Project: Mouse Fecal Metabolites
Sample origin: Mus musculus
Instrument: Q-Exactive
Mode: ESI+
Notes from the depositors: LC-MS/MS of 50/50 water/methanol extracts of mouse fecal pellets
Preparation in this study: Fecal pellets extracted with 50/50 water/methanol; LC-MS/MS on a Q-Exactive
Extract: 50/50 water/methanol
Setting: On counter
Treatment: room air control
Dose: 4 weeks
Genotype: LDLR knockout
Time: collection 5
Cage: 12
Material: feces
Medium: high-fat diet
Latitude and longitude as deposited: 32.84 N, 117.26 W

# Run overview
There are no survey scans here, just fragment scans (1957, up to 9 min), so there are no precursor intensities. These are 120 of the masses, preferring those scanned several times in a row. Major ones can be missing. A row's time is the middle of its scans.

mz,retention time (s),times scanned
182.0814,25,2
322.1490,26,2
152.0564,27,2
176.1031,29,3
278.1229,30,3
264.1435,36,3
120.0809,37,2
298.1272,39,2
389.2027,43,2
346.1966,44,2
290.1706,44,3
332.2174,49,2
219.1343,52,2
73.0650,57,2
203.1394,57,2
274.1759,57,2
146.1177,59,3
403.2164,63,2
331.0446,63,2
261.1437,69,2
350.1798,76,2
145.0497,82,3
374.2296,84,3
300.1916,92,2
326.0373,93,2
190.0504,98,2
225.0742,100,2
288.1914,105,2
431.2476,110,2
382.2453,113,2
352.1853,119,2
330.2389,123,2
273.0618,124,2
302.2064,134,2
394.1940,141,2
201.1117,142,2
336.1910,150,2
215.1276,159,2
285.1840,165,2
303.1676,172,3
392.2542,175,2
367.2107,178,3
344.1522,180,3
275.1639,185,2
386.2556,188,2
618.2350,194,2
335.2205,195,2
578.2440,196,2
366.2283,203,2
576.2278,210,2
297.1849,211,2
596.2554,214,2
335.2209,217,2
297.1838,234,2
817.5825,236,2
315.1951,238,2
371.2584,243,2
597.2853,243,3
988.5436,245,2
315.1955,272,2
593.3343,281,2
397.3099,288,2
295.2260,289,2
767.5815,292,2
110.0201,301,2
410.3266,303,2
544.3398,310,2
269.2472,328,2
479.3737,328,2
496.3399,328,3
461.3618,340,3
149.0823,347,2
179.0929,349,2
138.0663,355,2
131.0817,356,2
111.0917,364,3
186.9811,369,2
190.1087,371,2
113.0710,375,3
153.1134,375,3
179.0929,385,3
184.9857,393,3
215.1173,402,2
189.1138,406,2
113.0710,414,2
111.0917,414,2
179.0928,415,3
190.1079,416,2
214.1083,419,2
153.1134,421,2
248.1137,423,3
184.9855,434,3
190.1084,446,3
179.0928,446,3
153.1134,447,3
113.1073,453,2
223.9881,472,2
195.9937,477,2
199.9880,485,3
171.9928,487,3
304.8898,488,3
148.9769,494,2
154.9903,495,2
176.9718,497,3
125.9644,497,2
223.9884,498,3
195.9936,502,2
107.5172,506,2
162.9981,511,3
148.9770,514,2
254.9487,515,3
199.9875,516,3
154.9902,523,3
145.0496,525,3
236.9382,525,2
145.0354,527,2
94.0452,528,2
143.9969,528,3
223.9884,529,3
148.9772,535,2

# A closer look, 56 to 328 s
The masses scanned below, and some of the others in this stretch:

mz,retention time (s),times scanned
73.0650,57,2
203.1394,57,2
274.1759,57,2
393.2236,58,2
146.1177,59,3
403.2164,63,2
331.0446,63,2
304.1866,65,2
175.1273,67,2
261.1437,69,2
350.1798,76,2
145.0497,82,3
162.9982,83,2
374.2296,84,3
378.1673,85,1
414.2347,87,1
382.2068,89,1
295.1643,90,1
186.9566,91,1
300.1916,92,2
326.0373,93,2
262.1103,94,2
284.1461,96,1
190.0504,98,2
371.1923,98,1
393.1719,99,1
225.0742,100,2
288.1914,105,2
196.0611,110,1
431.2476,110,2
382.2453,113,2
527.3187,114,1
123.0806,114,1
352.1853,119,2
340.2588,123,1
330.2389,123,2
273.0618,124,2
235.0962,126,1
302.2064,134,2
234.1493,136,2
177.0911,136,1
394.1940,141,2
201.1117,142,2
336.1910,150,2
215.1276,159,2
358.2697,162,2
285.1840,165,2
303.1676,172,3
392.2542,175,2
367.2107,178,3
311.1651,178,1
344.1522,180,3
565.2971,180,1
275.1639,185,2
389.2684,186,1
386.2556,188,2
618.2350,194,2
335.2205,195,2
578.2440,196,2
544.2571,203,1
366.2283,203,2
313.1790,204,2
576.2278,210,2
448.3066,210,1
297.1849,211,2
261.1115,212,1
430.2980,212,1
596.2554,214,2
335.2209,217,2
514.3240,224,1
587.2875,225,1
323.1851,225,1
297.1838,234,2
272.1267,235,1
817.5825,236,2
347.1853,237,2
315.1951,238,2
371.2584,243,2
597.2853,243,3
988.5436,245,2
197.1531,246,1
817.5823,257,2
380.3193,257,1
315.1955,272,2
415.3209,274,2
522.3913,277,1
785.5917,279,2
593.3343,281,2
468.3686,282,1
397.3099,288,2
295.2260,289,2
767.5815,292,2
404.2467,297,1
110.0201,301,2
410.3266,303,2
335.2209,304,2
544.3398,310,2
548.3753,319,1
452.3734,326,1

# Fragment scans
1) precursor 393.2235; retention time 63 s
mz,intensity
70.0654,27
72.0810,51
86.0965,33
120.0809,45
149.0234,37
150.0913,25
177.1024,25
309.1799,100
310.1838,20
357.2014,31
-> Neutral losses: 2 H2O to 357.2014. Tentative composition C17H33N2O8+. A better scan would help confirm this.

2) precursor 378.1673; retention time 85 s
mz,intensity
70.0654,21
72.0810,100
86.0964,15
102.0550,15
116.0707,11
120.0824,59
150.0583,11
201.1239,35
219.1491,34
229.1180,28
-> Fragment formulas: 229.1180 C10H17N2O4+, 219.1491 C13H19N2O+, 201.1239 C9H17N2O3+, 72.0810 C4H10N+. C15H28N3O6S+; most likely C15H27N3O6S as [M+H]+. No structure assigned. Likely class: Polypeptides.
Candidates for C15H27N3O6S [M+H]+, with the chance of each: Val-Glu-Met, CSCCC(NC(=O)C(CCC(=O)O)NC(=O)C(N)C(C)C)C(=O)O: 50%; not listed: 50%

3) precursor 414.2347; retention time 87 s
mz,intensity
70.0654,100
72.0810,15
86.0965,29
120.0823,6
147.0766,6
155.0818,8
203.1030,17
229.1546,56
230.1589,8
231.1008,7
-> Peaks explained: 229.1546 C11H21N2O3+, 86.0965 C5H12N+, 70.0654 C4H8N+. C18H32N5O6+; most likely C18H31N5O6 as [M+H]+. No structure assigned.

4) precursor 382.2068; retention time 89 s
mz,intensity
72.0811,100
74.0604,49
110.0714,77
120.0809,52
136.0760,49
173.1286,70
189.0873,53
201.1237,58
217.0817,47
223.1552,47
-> Fragments with one fitting formula: 120.0809 C8H10N+, 74.0604 C3H8NO+, 72.0811 C4H10N+. Often a marker: 120.0809 (phenylalanine immonium); isomers are possible.

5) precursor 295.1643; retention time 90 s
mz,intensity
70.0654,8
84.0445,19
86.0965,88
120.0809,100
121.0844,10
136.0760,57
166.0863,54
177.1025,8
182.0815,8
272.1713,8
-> Likely H-Tyr-Leu-OH, CC(C)CC(NC(=O)C(N)Cc1ccc(O)cc1)C(=O)O or a close isomer (C15H22N2O4, [M+H]+). Likely class: Carboxylic acids and derivatives.

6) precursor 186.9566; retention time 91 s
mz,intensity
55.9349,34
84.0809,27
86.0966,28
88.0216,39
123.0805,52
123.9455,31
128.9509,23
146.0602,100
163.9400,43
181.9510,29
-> Probably not a sample metabolite as such: iron adduct ion, FeC4H5NO4+. A better scan would help confirm this.

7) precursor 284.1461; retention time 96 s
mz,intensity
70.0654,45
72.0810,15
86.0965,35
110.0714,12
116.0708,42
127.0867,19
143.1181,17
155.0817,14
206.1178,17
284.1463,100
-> Tentative composition C12H23NNaO5+. This ion alone may not settle the call.

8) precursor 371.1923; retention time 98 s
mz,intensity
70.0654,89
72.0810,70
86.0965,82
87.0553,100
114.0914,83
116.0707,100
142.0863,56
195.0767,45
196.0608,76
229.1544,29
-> Assigned ions: 116.0707 C5H10NO2+, 87.0553 C3H7N2O+, 70.0654 C4H8N+. C16H27N4O6+; most likely C16H26N4O6 as [M+H]+. No structure assigned.
Candidates for C16H26N4O6 [M+H]+, with the chance of each: CC(=O)NC(C(=O)NC(CC(N)=O)C(=O)N1CCCC1C(=O)O)C(C)C (in silico): 10%; not listed: 90%

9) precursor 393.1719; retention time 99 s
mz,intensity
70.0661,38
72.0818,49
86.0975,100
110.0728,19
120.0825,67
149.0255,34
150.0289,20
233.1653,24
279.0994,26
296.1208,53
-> Elutes with scan 8, and together they fit one molecule, C16H26N4O6, as [M+H]+ there and [M+Na]+ here. That would make the ion C16H26N4NaO6+.

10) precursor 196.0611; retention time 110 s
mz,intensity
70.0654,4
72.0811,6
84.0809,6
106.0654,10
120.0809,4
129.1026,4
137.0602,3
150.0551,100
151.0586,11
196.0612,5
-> Fragment formulas: 150.0551 C8H8NO2+, 106.0654 C7H8N+. C9H10NO4+; most likely C9H9NO4 as [M+H]+. No structure assigned.

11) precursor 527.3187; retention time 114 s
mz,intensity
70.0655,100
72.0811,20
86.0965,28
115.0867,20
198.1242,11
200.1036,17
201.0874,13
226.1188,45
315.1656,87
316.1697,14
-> Assigned ions: 315.1656 C13H23N4O5+, 226.1188 C10H16N3O3+, 86.0965 C5H12N+, 70.0655 C4H8N+. C24H43N6O7+; most likely C24H42N6O7 as [M+H]+. No structure assigned. Likely class: Polypeptides.

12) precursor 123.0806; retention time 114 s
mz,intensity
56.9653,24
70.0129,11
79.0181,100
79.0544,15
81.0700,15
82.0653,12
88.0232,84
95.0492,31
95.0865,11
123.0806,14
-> Peaks explained: 95.0492 C6H7O+, 79.0181 C5H3O+. Ion formula C8H11O+; adduct and structure open. May be an in-source fragment.

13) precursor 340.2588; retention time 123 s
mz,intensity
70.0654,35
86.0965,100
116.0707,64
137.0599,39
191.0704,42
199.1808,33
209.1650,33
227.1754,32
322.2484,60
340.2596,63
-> Fragment formulas: 322.2484 C18H32N3O2+, 116.0707 C5H10NO2+, 86.0965 C5H12N+. Tentative composition C18H34N3O3+.
Candidates for C18H33N3O3 [M+H]+, with the chance of each: O=C1CCCCCNC(=O)CCCCCNC(=O)CCCCCN1: 38%; not listed: 62%

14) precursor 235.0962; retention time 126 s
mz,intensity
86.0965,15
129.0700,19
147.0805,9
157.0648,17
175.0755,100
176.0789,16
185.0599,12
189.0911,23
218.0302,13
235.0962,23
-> Assigned ions: 189.0911 C12H13O2+, 175.0755 C11H11O2+, 157.0648 C11H9O+, 129.0700 C10H9+. Level 4: C13H15O4+.

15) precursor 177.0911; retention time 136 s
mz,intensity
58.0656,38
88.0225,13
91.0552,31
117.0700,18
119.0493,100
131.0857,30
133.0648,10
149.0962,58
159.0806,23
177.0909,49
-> Neutral losses: H2O to 159.0806, CO to 149.0962, CH2O2 to 131.0857, C2H4O2 to 117.0700. Ion formula C11H13O2+; adduct and structure open. A better scan would help confirm this.

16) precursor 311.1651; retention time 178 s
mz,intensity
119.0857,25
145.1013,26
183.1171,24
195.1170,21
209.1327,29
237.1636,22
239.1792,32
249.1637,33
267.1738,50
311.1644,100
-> Fragment formulas: 267.1738 C19H23O+, 249.1637 C19H21+, 239.1792 C18H23+, 209.1327 C16H17+, 145.1013 C11H13+, 119.0857 C9H11+. Ion formula C20H23O3+; adduct and structure open.
Candidates for C20H24O4 [M+H-H2O]+, with the chance of each: Crocetin, CC(C=CC=C(C)C(=O)O)=CC=CC=C(C)C=CC=C(C)C(=O)O: 10%; not listed: 90%

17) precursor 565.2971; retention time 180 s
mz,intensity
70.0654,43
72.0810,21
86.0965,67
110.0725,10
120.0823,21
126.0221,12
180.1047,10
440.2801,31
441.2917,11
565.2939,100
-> Fragments with one fitting formula: 86.0965 C5H12N+, 72.0810 C4H10N+, 70.0654 C4H8N+. Often a marker: 86.0965 (leucine or isoleucine immonium), 70.0654 (proline immonium); isomers are possible.

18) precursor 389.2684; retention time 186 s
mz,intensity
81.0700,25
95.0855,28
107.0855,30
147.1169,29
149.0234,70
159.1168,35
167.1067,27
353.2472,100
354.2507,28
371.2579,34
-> Assigned product ions: 371.2579 C24H35O3+, 353.2472 C24H33O2+, 159.1168 C12H15+, 147.1169 C11H15+, 107.0855 C8H11+, 95.0855 C7H11+. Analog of 9-acetyl-17-hydroxy-10,14-dimethyl-20-oxahexacyclo[11.9.0.0<2,10>.0<4,9>.0<14, 19>.0<19,21>]docosane (CC(=O)C12CCCCC1CC1C3CC4OC45CC(O)CCC5(C)C3CCC12C); mass difference +1.9793, +O -CH2. (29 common, 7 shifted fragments) Formula C24H36O4, [M+H]+. Treat the relationship as a lead only.

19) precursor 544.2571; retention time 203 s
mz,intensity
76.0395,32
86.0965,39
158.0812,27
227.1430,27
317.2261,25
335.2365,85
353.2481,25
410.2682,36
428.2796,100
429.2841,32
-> Peaks explained: 335.2365 C24H31O+, 317.2261 C24H29+, 227.1430 C16H19O+, 158.0812 C7H12NO3+, 86.0965 C5H12N+, 76.0395 C2H6NO2+. C26H42NO9S+; most likely C26H41NO9S as [M+H]+. No structure assigned. Likely class: Steroids and steroid derivatives.
Candidates for C26H41NO9S [M+H]+, with the chance of each: CC(CCC(=O)NCC(=O)O)C1CCC2C3C(=O)CC4CC(OS(=O)(=O)O)CCC4(C)C3CC(O)C12C (in silico): 8%; CC(CCC(=O)NCC(=O)O)C1CCC2C3C(=O)CC4CC(O)CCC4(C)C3CC(OS(=O)(=O)O)C12C (in silico): 3%; not listed: 89%

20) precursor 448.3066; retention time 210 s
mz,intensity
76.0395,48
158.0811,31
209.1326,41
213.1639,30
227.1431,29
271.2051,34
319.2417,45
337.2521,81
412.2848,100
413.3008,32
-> Fragments: 412.2848 C26H38NO3+, 337.2521 C24H33O+, 319.2417 C24H31+, 76.0395 C2H6NO2+. Ion formula C26H42NO5+; adduct and structure open. Likely class: Steroids and steroid derivatives.

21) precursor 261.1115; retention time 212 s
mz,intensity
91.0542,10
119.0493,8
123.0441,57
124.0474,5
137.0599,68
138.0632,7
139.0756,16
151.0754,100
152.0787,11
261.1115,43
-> Fragment formulas: 151.0754 C9H11O2+, 139.0756 C8H11O2+, 137.0599 C8H9O2+, 123.0441 C7H7O2+, 119.0493 C8H7O+, 91.0542 C7H7+. Ion formula C15H17O4+; adduct and structure open. Likely class: Stilbenes.

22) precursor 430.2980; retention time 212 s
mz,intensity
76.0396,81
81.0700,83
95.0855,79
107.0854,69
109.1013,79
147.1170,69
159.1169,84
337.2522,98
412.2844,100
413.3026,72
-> Peaks explained: 412.2844 C26H38NO3+, 337.2522 C24H33O+. Tentative composition C26H40NO4+.

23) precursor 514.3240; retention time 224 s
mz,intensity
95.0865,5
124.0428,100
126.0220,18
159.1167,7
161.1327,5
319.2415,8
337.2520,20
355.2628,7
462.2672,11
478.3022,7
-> Assigned ions: 337.2520 C24H33O+, 124.0428 C3H10NO2S+. Tentative composition C27H48NO6S+.
Candidates for C27H47NO6S [M+H]+, with the chance of each: CC(CCC(=O)NCCS(C)(=O)=O)C1CCC2C3C(O)C(O)C4CC(O)CCC4(C)C3CCC12C (in silico): 12%; not listed: 88%

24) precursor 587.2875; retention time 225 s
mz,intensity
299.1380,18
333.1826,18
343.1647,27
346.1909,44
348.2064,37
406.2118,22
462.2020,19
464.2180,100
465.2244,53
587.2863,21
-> Peaks explained: 465.2244 C28H33O6+, 464.2180 C26H30N3O5+, 346.1909 C22H24N3O+. C33H39N4O6+; most likely C33H38N4O6 as [M+H]+. No structure assigned. Likely class: Tetrapyrroles and derivatives.
Candidates for C33H38N4O6 [M+H]+, with the chance of each: C=CC1=C(C)C(Cc2[nH]c(C=c3[nH]c(=CC4=NC(=O)C(C)C4=CC)c(C)c3CCC(=O)O)c(CCC(=O)O)c2C)NC1=O: 22%; not listed: 78%

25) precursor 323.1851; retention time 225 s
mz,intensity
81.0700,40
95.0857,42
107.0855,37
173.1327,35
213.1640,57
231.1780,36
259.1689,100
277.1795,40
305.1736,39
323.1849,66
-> C18H27O5+; most likely C18H26O5 as [M+H]+. No structure assigned.

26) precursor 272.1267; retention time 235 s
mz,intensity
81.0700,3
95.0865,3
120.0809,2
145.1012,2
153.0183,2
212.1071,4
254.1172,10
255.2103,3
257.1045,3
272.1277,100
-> Assigned product ions: 254.1172 C16H16NO2+, 212.1071 C14H14NO+. Tentative composition C16H18NO3+.

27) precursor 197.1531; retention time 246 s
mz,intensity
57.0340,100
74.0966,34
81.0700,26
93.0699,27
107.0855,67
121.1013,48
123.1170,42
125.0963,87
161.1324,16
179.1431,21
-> Assigned ions: 125.0963 C8H13O+, 121.1013 C9H13+, 107.0855 C8H11+, 57.0340 C3H5O+. Ion formula C12H21O2+; adduct and structure open.

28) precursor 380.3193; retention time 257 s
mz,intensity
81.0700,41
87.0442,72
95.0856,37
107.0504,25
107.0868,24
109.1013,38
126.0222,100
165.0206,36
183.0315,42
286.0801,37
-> Fragments with one fitting formula: 109.1013 C8H13+, 107.0504 C7H7O+, 95.0856 C7H11+, 87.0442 C4H7O2+, 81.0700 C6H9+.

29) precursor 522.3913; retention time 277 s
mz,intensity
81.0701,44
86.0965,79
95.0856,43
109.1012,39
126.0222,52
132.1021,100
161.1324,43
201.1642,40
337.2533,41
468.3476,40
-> Fragments with one fitting formula: 161.1324 C12H17+, 109.1012 C8H13+, 95.0856 C7H11+, 86.0965 C5H12N+, 81.0701 C6H9+. Candidate ion formulas, none certain: C27H57NO6P+, score 0.38.

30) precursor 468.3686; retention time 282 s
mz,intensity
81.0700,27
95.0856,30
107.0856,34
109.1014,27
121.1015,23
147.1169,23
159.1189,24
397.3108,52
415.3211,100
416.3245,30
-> Ion formula C27H50NO5+; adduct and structure open. Likely class: Steroids and steroid derivatives.

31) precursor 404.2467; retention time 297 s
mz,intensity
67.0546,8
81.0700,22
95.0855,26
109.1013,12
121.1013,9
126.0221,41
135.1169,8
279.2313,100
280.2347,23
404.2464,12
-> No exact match. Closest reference: FA 18:3 amide of taurine ([M+H]+ 386.2360), shifted by +18.0106 (+H2O). 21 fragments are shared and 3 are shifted. That gives C20H38NO5S+. The scaffold is a hypothesis.

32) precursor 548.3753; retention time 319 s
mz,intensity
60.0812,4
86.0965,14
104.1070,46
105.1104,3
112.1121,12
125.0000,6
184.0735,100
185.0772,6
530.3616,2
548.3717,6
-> Fragments with one fitting formula: 112.1121 C7H14N+, 104.1070 C5H14NO+, 86.0965 C5H12N+. Often a marker: 104.1070 (choline); isomers are possible. Candidate ion formulas, none certain: C26H55NNaO9+, score 0.13. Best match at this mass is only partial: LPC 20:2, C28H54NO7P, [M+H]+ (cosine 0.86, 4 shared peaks).

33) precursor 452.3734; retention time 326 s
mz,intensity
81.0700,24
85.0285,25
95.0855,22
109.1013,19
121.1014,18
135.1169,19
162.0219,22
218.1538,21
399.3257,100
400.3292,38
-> Assigned ions: 399.3257 C27H43O2+, 85.0285 C4H5O2+, 81.0700 C6H9+. Ion formula C27H50NO4+; adduct and structure open. Likely class: Steroids and steroid derivatives.

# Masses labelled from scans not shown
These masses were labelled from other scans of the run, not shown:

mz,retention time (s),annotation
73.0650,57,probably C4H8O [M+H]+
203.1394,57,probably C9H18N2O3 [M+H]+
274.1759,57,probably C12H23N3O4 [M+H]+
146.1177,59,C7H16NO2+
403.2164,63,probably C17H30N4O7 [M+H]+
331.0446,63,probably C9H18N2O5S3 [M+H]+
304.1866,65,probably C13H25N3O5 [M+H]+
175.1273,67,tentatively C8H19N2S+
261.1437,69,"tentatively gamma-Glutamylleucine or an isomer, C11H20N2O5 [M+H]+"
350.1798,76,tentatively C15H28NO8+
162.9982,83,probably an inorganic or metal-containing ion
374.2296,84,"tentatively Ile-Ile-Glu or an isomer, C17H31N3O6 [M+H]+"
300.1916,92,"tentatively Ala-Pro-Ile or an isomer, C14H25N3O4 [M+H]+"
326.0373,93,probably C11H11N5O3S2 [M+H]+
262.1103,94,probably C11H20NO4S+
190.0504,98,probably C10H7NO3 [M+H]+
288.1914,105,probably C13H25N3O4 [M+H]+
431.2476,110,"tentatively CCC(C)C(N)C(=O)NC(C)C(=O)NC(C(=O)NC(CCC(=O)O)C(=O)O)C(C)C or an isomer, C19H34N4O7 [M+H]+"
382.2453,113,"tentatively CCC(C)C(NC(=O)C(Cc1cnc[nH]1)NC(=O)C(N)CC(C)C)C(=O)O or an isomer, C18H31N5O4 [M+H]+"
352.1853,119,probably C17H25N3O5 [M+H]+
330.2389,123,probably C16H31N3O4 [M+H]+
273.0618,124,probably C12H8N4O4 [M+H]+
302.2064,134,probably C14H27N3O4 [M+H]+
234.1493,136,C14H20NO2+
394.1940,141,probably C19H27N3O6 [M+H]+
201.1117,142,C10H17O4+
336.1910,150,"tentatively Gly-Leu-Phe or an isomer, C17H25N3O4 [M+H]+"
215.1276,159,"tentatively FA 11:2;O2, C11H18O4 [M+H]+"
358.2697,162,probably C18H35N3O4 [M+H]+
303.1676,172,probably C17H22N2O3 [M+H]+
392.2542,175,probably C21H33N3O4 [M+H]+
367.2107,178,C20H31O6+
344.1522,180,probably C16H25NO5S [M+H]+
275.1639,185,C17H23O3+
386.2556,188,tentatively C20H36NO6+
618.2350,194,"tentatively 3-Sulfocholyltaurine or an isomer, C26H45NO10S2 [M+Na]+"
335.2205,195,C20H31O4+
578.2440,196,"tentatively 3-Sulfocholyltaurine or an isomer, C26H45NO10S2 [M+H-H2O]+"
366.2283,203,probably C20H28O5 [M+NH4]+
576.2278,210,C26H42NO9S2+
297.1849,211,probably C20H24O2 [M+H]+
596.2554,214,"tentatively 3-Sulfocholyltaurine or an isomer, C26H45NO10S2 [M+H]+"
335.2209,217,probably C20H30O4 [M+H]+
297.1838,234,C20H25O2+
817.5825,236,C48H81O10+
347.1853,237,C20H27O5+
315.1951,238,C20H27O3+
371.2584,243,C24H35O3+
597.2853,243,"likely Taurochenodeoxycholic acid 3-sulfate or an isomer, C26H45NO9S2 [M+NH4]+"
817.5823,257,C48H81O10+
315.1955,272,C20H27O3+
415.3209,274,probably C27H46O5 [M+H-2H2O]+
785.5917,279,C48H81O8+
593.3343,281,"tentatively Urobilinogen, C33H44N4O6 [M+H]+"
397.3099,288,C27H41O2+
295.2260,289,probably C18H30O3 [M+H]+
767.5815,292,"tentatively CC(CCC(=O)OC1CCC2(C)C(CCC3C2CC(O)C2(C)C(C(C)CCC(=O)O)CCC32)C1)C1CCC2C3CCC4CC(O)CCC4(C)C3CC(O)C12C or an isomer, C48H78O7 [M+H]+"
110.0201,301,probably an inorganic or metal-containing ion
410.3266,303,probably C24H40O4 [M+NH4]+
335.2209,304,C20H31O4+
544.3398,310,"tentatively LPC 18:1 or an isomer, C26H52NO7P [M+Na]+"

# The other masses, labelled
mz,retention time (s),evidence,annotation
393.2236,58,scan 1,tentatively C17H33N2O8+
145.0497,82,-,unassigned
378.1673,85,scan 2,probably C15H27N3O6S [M+H]+
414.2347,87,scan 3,probably C18H31N5O6 [M+H]+
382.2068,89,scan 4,unassigned
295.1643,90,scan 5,"likely H-Tyr-Leu-OH or an isomer, C15H22N2O4 [M+H]+"
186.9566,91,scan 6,probably an iron adduct ion
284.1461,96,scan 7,tentatively C12H23NNaO5+
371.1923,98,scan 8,probably C16H26N4O6 [M+H]+
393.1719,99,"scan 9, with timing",probably [M+Na]+ of the molecule that gives 371.1923 (C16H26N4O6)
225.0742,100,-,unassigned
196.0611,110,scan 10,probably C9H9NO4 [M+H]+
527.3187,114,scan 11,probably C24H42N6O7 [M+H]+
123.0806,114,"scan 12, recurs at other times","C8H11O+ (perhaps background, or a peak's tail)"
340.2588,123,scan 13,tentatively C18H34N3O3+
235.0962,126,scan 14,C13H15O4+
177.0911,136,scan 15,probably C11H13O2+
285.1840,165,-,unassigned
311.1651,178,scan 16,C20H23O3+
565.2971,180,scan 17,unassigned
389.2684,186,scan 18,probably C24H36O4 [M+H]+
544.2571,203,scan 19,probably C26H41NO9S [M+H]+
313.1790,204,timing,probably [M+H-2H2O]+ of the molecule that gives 366.2283 (C20H28O5)
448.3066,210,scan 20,C26H42NO5+
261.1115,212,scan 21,C15H17O4+
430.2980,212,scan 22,tentatively C26H40NO4+
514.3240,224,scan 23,tentatively C27H48NO6S+
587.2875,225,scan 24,probably C33H38N4O6 [M+H]+
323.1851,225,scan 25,probably C18H26O5 [M+H]+
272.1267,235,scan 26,tentatively C16H18NO3+
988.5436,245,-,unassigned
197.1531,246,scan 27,C12H21O2+
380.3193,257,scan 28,unassigned
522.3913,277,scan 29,unassigned
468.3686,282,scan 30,C27H50NO5+
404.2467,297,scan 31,C20H38NO5S+
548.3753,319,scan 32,unassigned
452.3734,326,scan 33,C27H50NO4+

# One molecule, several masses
- At 98 s, 2 masses probably come from one molecule, C16H26N4O6: 371.1923 [M+H]+ and 393.1719 [M+Na]+.
- At 203 s, 2 masses probably come from one molecule, C20H28O5: 366.2283 [M+NH4]+ and 313.1790 [M+H-2H2O]+.